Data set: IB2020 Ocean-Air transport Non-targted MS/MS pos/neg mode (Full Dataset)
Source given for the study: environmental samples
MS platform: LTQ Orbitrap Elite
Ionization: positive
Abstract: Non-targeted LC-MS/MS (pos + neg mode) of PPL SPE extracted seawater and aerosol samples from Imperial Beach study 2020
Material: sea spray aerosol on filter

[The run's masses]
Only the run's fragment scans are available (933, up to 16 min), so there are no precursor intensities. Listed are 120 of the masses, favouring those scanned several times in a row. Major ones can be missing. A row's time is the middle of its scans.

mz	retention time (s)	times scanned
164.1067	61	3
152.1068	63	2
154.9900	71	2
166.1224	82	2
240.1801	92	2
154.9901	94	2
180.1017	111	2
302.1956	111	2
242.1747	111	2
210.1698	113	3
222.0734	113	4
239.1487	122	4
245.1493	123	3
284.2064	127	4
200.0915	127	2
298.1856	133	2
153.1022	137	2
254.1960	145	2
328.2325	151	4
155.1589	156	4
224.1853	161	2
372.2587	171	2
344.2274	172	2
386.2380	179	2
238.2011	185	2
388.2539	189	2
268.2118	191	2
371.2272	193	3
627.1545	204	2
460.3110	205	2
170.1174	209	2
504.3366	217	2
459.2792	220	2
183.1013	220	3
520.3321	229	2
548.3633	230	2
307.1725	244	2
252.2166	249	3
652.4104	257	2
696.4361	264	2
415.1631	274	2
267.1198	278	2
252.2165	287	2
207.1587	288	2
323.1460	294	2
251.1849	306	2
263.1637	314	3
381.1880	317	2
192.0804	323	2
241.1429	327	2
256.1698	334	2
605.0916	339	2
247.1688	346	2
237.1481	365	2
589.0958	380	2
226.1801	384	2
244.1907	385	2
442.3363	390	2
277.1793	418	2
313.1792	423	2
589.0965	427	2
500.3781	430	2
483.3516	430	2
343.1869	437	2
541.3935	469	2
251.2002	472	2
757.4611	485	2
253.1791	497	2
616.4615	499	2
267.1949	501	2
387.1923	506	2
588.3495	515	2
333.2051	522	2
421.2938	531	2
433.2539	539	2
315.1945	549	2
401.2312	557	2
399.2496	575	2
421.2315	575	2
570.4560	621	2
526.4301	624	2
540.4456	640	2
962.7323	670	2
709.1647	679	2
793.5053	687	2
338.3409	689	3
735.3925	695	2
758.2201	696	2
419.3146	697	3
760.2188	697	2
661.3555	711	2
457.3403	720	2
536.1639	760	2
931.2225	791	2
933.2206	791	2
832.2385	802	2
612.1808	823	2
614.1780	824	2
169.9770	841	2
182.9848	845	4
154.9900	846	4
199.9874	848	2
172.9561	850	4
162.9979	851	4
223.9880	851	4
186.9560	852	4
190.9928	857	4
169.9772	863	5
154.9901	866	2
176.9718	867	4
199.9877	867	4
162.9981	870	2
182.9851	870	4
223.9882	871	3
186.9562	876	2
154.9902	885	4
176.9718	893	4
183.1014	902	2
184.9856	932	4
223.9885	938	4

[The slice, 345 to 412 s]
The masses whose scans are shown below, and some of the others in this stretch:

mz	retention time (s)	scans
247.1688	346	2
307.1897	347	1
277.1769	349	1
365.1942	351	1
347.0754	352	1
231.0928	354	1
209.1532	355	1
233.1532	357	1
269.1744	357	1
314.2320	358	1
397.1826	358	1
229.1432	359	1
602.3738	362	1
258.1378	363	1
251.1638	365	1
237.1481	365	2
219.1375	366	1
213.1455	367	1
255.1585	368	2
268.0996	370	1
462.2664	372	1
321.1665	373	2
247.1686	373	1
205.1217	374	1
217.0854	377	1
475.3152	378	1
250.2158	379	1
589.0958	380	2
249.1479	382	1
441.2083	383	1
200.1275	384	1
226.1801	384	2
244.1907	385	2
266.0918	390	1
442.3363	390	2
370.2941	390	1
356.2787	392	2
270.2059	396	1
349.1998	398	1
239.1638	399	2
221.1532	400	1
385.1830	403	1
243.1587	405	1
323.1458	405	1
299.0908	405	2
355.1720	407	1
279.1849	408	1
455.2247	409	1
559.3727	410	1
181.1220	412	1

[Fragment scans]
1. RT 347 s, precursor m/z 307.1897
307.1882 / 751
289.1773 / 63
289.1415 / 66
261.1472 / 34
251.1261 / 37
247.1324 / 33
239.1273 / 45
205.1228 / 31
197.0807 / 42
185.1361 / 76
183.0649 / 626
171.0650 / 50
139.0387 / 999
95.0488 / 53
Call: Likely formula C18H26O4 ([M+H]+, ion C18H27O4+). Confidence 0.76.
Assigned peaks: m/z 307.1882 C18H27O4+ (precursor); m/z 239.1273 C13H19O4+ (C5H8 lost); m/z 197.0807 C10H13O4+; m/z 183.0649 C9H11O4+; m/z 171.0650 C8H11O4+; m/z 139.0387 C7H7O3+; m/z 95.0488 C6H7O+
Structure candidates for C18H26O4 [M+H]+, most likely first: CC(C)=CCCC(C)=CCc1c(O)cc(CC(C)O)oc1=O (0.26); something else (0.74)

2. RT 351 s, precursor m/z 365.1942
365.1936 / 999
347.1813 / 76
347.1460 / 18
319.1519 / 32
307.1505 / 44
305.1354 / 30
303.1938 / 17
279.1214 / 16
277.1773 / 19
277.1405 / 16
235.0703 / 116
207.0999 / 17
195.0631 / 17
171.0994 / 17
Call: Tentative composition C20H29O6+. Another ion of the same compound would help confirm this.

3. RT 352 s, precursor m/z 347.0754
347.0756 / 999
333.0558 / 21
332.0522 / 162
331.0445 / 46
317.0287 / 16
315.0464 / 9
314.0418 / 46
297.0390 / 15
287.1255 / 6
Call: The ion is C17H15O8+. Confidence 1.00. Class: Flavonoids.
Assigned peaks: m/z 347.0756 C17H15O8+ (precursor); m/z 332.0522 C16H12O8+•; m/z 331.0445 C16H11O8+ (CH4 lost); m/z 317.0287 C15H9O8+ (C2H6 lost); m/z 314.0418 C16H10O7+•; m/z 297.0390 C16H9O6+

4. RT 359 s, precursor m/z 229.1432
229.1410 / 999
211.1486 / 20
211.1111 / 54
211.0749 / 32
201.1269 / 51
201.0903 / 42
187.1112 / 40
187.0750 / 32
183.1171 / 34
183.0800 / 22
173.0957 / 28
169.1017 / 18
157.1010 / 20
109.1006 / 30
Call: Small ions: 109.1006 C8H13+.

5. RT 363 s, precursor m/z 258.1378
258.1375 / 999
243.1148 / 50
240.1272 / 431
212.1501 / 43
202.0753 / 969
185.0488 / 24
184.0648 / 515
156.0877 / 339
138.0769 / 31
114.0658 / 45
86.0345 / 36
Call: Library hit: Terbutrynesulfoxide; C10H19N5OS; [M+H]+; CCNc1nc(NC(C)(C)C)nc(S(C)=O)n1. Isomers are not excluded.
Assigned peaks: m/z 258.1375 C10H20N5OS+ (precursor); m/z 240.1272 C10H18N5S+ (H2O lost); m/z 212.1501 C9H18N5O+ (CH2S lost); m/z 202.0753 C6H12N5OS+ (piece *Nc1nc(NCC)nc(S(C)=O)n1); m/z 185.0488 C6H9N4OS+ (piece *c1nc(NCC)nc(S(C)=O)n1); m/z 184.0648 C6H10N5S+ (C4H10O lost); m/z 156.0877 C5H10N5O+; m/z 138.0769 C5H8N5+; m/z 114.0658 C4H8N3O+

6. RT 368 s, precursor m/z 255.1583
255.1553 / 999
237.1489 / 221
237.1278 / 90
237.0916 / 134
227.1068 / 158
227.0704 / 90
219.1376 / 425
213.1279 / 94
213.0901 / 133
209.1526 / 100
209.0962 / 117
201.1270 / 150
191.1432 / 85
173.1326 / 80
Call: Likely formula C14H22O4 ([M+H]+, ion C14H23O4+). Confidence 0.73.
Assigned peaks: m/z 219.1376 C14H19O2+ (2 H2O lost); m/z 209.1526 C13H21O2+ (CH2O2 lost); m/z 201.1270 C14H17O+ (3 H2O lost); m/z 191.1432 C13H19O+ (CH2O2 + H2O lost); m/z 173.1326 C13H17+

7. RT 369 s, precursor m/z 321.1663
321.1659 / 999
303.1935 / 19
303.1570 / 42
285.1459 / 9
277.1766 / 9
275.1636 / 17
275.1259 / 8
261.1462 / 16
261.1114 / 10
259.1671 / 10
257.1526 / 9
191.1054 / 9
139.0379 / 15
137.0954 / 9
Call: Tentative composition C16H26NaO5+. Confidence 0.83.
Assigned peaks: m/z 321.1659 C16H26NaO5+ (precursor); m/z 303.1570 C16H24NaO4+ (H2O lost); m/z 277.1766 C15H26NaO3+ (CO2 lost); m/z 261.1462 C14H22NaO3+ (C2H4O2 lost); m/z 259.1671 C15H24NaO2+ (CH2O3 lost); m/z 191.1054 C12H15O2+; m/z 139.0379 C7H7O3+; m/z 137.0954 C9H13O+

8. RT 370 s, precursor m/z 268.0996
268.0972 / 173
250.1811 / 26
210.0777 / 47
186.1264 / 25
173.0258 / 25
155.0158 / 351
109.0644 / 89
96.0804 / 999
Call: Likely formula C13H17NO3S ([M+H]+, ion C13H18NO3S+). Confidence 0.95. Class: Benzene and substituted derivatives.
Assigned peaks: m/z 268.0972 C13H18NO3S+ (precursor); m/z 155.0158 C7H7O2S+; m/z 109.0644 C7H9O+; m/z 96.0804 C6H10N+
Structure candidates, most likely first: 5-cyanopentyl 4-methylbenzenesulfonate, Cc1ccc(S(=O)(=O)OCCCCCC#N)cc1 as [M+H]+ (0.30); (cyclohexylideneamino) 4-methylbenzenesulfonate, Cc1ccc(S(=O)(=O)ON=C2CCCCC2)cc1 as [M+H]+ (0.07); 6-[(4-methylphenyl)sulfonylamino]hexanoic acid, Cc1ccc(S(=O)(=O)NCCCCCC(=O)O)cc1 as [M+H-H2O]+ (0.03); something else (0.60)

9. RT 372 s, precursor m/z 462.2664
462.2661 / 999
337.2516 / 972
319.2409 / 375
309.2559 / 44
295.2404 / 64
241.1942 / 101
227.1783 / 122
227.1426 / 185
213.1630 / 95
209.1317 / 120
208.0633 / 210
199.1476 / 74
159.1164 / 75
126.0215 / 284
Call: Level 3: related to the [M+H-2H2O]+ ion of Taurodeoxycholic acid, CC(CCC(=O)NCCS(=O)(=O)O)C1CCC2C3CCC4CC(O)CCC4(C)C3CC(O)C12C, with -H2 (-2.0157 Da). (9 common, 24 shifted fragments) Ion formula C26H40NO4S+. The scaffold is a hypothesis.
Assigned peaks: m/z 462.2661 C26H40NO4S+ (precursor); m/z 337.2516 C24H33O+; m/z 319.2409 C24H31+; m/z 241.1942 C18H25+; m/z 227.1783 C17H23+; m/z 227.1426 C16H19O+; m/z 213.1630 C16H21+; m/z 209.1317 C16H17+; m/z 208.0633 C7H14NO4S+; m/z 199.1476 C15H19+; m/z 159.1164 C12H15+; m/z 126.0215 C2H8NO3S+

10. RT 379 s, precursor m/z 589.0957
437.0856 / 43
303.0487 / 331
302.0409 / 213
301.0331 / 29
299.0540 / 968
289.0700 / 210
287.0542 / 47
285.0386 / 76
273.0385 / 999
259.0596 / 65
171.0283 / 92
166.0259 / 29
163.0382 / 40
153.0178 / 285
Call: The ion is C30H21O13+. Confidence 0.95.
Assigned peaks: m/z 437.0856 C23H17O9+; m/z 303.0487 C15H11O7+; m/z 302.0409 C15H10O7+•; m/z 299.0540 C16H11O6+; m/z 289.0700 C15H13O6+; m/z 287.0542 C15H11O6+; m/z 285.0386 C15H9O6+; m/z 273.0385 C14H9O6+; m/z 259.0596 C14H11O5+; m/z 171.0283 C7H7O5+; m/z 153.0178 C7H5O4+

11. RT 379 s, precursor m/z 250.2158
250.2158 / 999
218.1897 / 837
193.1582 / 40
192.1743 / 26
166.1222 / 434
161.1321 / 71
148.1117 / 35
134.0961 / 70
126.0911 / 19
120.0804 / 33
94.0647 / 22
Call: Likely formula C16H27NO ([M+H]+, ion C16H28NO+). Confidence 0.83.
Assigned peaks: m/z 250.2158 C16H28NO+ (precursor); m/z 218.1897 C15H24N+ (CH4O lost); m/z 193.1582 C13H21O+ (C3H7N lost); m/z 166.1222 C10H16NO+ (C6H12 lost); m/z 161.1321 C12H17+ (C4H11NO lost); m/z 148.1117 C10H14N+; m/z 134.0961 C9H12N+

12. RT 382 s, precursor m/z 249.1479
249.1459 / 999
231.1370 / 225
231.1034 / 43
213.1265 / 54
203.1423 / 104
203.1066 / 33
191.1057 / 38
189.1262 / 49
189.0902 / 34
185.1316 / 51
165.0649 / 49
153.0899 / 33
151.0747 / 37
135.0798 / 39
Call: Tentative: Terrecyclic Acid (C15H20O3, [M+H]+), C=C1C(=O)CC2C3CCC(C(=O)O)C12CC3(C)C, or a close isomer. Class: Prenol lipids.
Assigned peaks: m/z 249.1459 C15H21O3+ (precursor); m/z 231.1370 C15H19O2+ (H2O lost); m/z 213.1265 C15H17O+ (2 H2O lost); m/z 203.1423 C14H19O+ (CH2O2 lost); m/z 189.1262 C13H17O+ (C2H4O2 lost); m/z 185.1316 C14H17+ (CH2O2 + H2O lost); m/z 153.0899 C9H13O2+ (C6H8O lost); m/z 151.0747 C9H11O2+ (C6H10O lost)

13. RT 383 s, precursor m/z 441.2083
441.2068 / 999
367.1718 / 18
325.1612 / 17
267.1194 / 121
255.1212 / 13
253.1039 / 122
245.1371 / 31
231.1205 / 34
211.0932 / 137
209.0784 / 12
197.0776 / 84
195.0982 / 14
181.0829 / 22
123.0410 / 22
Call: Tentative composition C20H34NaO9+.
Assigned peaks: m/z 441.2068 C20H34NaO9+ (precursor); m/z 367.1718 C17H28NaO7+ (C3H6O2 lost); m/z 325.1612 C15H26NaO6+; m/z 267.1194 C12H20NaO5+; m/z 255.1212 C13H19O5+; m/z 253.1039 C11H18NaO5+; m/z 245.1371 C12H21O5+; m/z 231.1205 C9H20NaO5+; m/z 211.0932 C9H16NaO4+; m/z 209.0784 C9H14NaO4+; m/z 197.0776 C8H14NaO4+; m/z 195.0982 C9H16NaO3+; m/z 181.0829 C8H14NaO3+; m/z 123.0410 C5H8NaO2+

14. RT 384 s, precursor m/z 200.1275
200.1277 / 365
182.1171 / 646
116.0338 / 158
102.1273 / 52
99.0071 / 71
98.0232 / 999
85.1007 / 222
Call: Likely formula C10H17NO3 ([M+H]+, ion C10H18NO3+). Confidence 0.98. Class: Fatty Acyls.
Assigned peaks: m/z 200.1277 C10H18NO3+ (precursor); m/z 182.1171 C10H16NO2+ (H2O lost); m/z 116.0338 C4H6NO3+ (C6H12 lost); m/z 102.1273 C6H16N+ (C4H2O3 lost); m/z 99.0071 C4H3O3+; m/z 98.0232 C4H4NO2+; m/z 85.1007 C6H13+
Structure candidates for C10H17NO3 [M+H]+, most likely first: 4-(hexylamino)-4-oxobut-2-enoic acid, CCCCCCNC(=O)C=CC(=O)O (0.13); 4-(2-ethylbutylamino)-4-oxobut-2-enoic acid, CCC(CC)CNC(=O)C=CC(=O)O (0.03); something else (0.84)

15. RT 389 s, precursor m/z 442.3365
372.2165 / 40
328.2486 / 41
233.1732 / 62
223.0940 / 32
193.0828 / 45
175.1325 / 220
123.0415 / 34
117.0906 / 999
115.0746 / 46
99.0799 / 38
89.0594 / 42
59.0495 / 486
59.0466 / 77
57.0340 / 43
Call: [M+NH4]+ of C21H44O8; probably PPG (7), CC(O)COC(C)COC(C)COC(C)COC(C)COC(C)COC(C)CO or a near isomer. Confidence 0.88. Class: Organooxygen compounds.
Assigned peaks: m/z 328.2486 C18H34NO4+; m/z 233.1732 C12H25O4+; m/z 175.1325 C9H19O3+; m/z 117.0906 C6H13O2+; m/z 115.0746 C6H11O2+; m/z 89.0594 C4H9O2+; m/z 59.0495 C3H7O+; m/z 57.0340 C3H5O+
Structure candidates for C21H44O8 [M+NH4]+, most likely first: PPG (7), CC(O)COC(C)COC(C)COC(C)COC(C)COC(C)COC(C)CO (0.49); CC(O)COCC(C)OCC(C)OCC(C)OCC(C)OCC(C)OCC(C)O (0.06); something else (0.45)

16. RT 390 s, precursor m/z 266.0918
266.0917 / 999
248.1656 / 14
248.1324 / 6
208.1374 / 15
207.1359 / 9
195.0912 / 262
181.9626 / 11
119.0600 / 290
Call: Likely formula C15H11N3O2 ([M+H]+, ion C15H12N3O2+). Confidence 0.85.
Assigned peaks: m/z 266.0917 C15H12N3O2+ (precursor); m/z 195.0912 C13H11N2+ (C2HNO2 lost); m/z 119.0600 C7H7N2+

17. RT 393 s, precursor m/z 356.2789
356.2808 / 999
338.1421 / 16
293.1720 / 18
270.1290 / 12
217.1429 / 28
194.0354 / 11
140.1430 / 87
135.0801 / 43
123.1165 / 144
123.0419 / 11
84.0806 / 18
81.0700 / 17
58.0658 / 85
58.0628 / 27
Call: Small ions: 140.1430 C9H18N+, 135.0801 C9H11O+, 123.1165 C9H15+, 84.0806 C5H10N+, 81.0700 C6H9+.

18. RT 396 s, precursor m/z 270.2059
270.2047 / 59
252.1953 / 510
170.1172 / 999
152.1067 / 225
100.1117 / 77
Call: Likely formula C15H27NO3 ([M+H]+, ion C15H28NO3+). Confidence 0.98.
Assigned peaks: m/z 270.2047 C15H28NO3+ (precursor); m/z 252.1953 C15H26NO2+ (H2O lost); m/z 170.1172 C9H16NO2+; m/z 152.1067 C9H14NO+; m/z 100.1117 C6H14N+

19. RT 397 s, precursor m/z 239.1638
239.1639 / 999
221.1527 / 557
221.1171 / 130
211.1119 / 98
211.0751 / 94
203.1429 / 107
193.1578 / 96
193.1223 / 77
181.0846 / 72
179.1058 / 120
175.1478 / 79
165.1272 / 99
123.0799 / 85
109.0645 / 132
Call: The ion is C14H23O3+. Confidence 1.00.
Assigned peaks: m/z 239.1639 C14H23O3+ (precursor); m/z 221.1527 C14H21O2+ (H2O lost); m/z 203.1429 C14H19O+ (2 H2O lost); m/z 193.1578 C13H21O+ (CH2O2 lost); m/z 193.1223 C12H17O2+ (C2H6O lost); m/z 181.0846 C10H13O3+ (C4H10 lost); m/z 179.1058 C11H15O2+ (C3H8O lost); m/z 175.1478 C13H19+ (CH2O2 + H2O lost); m/z 165.1272 C11H17O+ (C3H6O2 lost); m/z 123.0799 C8H11O+; m/z 109.0645 C7H9O+

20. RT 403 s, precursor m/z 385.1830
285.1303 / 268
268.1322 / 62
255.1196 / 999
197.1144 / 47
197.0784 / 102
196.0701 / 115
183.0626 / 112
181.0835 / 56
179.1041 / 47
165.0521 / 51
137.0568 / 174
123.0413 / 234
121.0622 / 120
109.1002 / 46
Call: Likely formula C17H30O8 ([M+Na]+, ion C17H30NaO8+). Confidence 0.71.
Assigned peaks: m/z 285.1303 C12H22NaO6+; m/z 255.1196 C11H20NaO5+; m/z 197.1144 C9H18NaO3+; m/z 197.0784 C8H14NaO4+; m/z 183.0626 C7H12NaO4+; m/z 181.0835 C8H14NaO3+; m/z 179.1041 C9H16NaO2+; m/z 165.0521 C7H10NaO3+; m/z 137.0568 C6H10NaO2+; m/z 123.0413 C5H8NaO2+; m/z 121.0622 C6H10NaO+; m/z 109.1002 C8H13+

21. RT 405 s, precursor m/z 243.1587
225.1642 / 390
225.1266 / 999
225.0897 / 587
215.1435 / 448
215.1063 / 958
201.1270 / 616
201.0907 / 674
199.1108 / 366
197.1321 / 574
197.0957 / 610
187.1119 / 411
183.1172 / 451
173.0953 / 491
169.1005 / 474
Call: The ion is C13H23O4+. Another ion of the same compound would help confirm this.

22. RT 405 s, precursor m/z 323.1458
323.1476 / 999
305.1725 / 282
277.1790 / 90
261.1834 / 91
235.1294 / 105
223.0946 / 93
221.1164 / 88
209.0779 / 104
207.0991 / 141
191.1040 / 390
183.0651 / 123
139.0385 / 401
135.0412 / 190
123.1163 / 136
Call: Likely formula C15H24O6 ([M+Na]+, ion C15H24NaO6+). Confidence 0.83.
Assigned peaks: m/z 323.1476 C15H24NaO6+ (precursor); m/z 235.1294 C12H20NaO3+ (C3H4O3 lost); m/z 221.1164 C13H17O3+; m/z 209.0779 C9H14NaO4+; m/z 207.0991 C10H16NaO3+; m/z 191.1040 C10H16NaO2+; m/z 183.0651 C9H11O4+; m/z 139.0385 C7H7O3+; m/z 135.0412 C6H8NaO2+; m/z 123.1163 C9H15+

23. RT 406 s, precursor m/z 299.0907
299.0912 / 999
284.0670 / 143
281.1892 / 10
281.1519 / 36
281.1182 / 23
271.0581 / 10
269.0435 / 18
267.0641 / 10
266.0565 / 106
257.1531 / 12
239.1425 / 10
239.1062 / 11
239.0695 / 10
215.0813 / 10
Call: Likely formula C17H14O5 ([M+H]+, ion C17H15O5+). Confidence 0.93.
Assigned peaks: m/z 299.0912 C17H15O5+ (precursor); m/z 284.0670 C16H12O5+•; m/z 269.0435 C15H9O5+ (C2H6 lost); m/z 267.0641 C16H11O4+ (CH4O lost); m/z 266.0565 C16H10O4+•; m/z 239.0695 C15H11O3+ (C2H4O2 lost)

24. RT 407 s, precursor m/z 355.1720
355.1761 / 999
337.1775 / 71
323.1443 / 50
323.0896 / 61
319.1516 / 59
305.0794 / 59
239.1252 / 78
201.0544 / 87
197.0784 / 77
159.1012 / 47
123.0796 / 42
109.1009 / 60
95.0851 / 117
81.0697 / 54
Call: Neutral losses: 2 H2O to 319.1516. Small ions: 159.1012 C8H15O3+, 109.1009 C8H13+, 95.0851 C7H11+, 81.0697 C6H9+. Formula candidates: C16H28NaO7+ 0.08.

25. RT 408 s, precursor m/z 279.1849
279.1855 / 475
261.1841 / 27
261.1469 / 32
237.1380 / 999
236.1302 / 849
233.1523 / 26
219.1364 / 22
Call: Tentative composition C19H23N2+. Confidence 0.80.
Assigned peaks: m/z 279.1855 C19H23N2+ (precursor); m/z 237.1380 C16H17N2+ (C3H6 lost); m/z 236.1302 C16H16N2+•

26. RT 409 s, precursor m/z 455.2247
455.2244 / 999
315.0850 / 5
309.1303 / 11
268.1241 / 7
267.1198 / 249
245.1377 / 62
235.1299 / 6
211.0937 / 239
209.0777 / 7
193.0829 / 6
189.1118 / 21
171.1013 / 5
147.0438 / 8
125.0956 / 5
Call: Tentative composition C21H36NaO9+.
Assigned peaks: m/z 455.2244 C21H36NaO9+ (precursor); m/z 309.1303 C14H22NaO6+; m/z 267.1198 C12H20NaO5+; m/z 245.1377 C12H21O5+; m/z 211.0937 C9H16NaO4+; m/z 189.1118 C9H17O4+

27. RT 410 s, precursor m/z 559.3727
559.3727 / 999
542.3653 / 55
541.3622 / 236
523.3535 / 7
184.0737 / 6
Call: Tentative composition C32H51N2O6+. Confidence 0.57.
Assigned peaks: m/z 559.3727 C32H51N2O6+ (precursor); m/z 541.3622 C32H49N2O5+ (H2O lost)
Structure candidates for C32H50N2O6 [M+H]+, most likely first: CC1CC(C)CC(C)C(O)C(C#N)=CC=CCC(C2CCCC2C(=O)N2CCOCC2)OC(=O)CC(O)C(C)C1 (0.12); CC1(C)CC(C(CC(=O)O)NC(=O)CON=C2C=C3CCC4C(CCC5(C)C4CCC5(C)O)C3(C)CC2)CCO1 (0.04); something else (0.84)

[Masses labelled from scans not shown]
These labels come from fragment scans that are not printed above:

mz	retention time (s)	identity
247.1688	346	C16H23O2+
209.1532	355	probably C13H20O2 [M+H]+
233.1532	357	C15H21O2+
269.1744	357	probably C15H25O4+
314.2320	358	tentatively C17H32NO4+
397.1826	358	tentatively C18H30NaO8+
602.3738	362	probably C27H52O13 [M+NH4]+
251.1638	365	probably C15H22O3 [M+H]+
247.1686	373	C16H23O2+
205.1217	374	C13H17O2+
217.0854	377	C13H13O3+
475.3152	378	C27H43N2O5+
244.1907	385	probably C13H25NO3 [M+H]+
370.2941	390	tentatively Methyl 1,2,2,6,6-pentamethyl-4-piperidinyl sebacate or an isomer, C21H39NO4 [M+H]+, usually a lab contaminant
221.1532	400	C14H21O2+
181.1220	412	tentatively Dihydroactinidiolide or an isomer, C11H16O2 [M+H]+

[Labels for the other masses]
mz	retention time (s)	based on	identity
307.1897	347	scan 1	probably C18H26O4 [M+H]+
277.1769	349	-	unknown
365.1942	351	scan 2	tentatively C20H29O6+
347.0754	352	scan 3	C17H15O8+
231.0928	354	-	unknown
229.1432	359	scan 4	unknown
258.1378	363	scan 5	putatively Terbutrynesulfoxide, C10H19N5OS [M+H]+
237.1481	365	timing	probably [M+H-H2O]+ of the molecule that gives 255.1585 (C14H22O4)
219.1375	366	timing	probably [M+H-2H2O]+ of the molecule that gives 255.1585 (C14H22O4)
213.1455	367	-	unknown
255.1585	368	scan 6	probably C14H22O4 [M+H]+
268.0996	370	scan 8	probably C13H17NO3S [M+H]+
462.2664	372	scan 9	C26H40NO4S+
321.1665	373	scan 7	tentatively C16H26NaO5+
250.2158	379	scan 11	probably C16H27NO [M+H]+
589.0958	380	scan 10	C30H21O13+
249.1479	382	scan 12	tentatively Terrecyclic Acid or an isomer, C15H20O3 [M+H]+
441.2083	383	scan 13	tentatively C20H34NaO9+
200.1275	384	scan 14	probably C10H17NO3 [M+H]+
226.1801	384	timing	probably [M+H-H2O]+ of the molecule that gives 244.1907 (C13H25NO3)
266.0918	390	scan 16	probably C15H11N3O2 [M+H]+
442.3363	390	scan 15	likely PPG (7) or an isomer, C21H44O8 [M+NH4]+, usually a lab contaminant
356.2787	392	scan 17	unknown
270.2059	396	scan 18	probably C15H27NO3 [M+H]+
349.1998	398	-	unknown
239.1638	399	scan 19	C14H23O3+
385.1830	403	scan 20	probably C17H30O8 [M+Na]+
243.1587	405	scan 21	probably C13H23O4+
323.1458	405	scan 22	probably C15H24O6 [M+Na]+
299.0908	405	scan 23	probably C17H14O5 [M+H]+
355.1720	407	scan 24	unknown
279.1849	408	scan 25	tentatively C19H23N2+
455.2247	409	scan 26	tentatively C21H36NaO9+
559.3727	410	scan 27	tentatively C32H51N2O6+

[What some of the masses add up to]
- At 368 s, 3 masses probably come from one molecule, C14H22O4: 255.1585 [M+H]+, 237.1481 [M+H-H2O]+ and 219.1375 [M+H-2H2O]+.
- At 385 s, 2 masses probably come from one molecule, C13H25NO3: 244.1907 [M+H]+ and 226.1801 [M+H-H2O]+.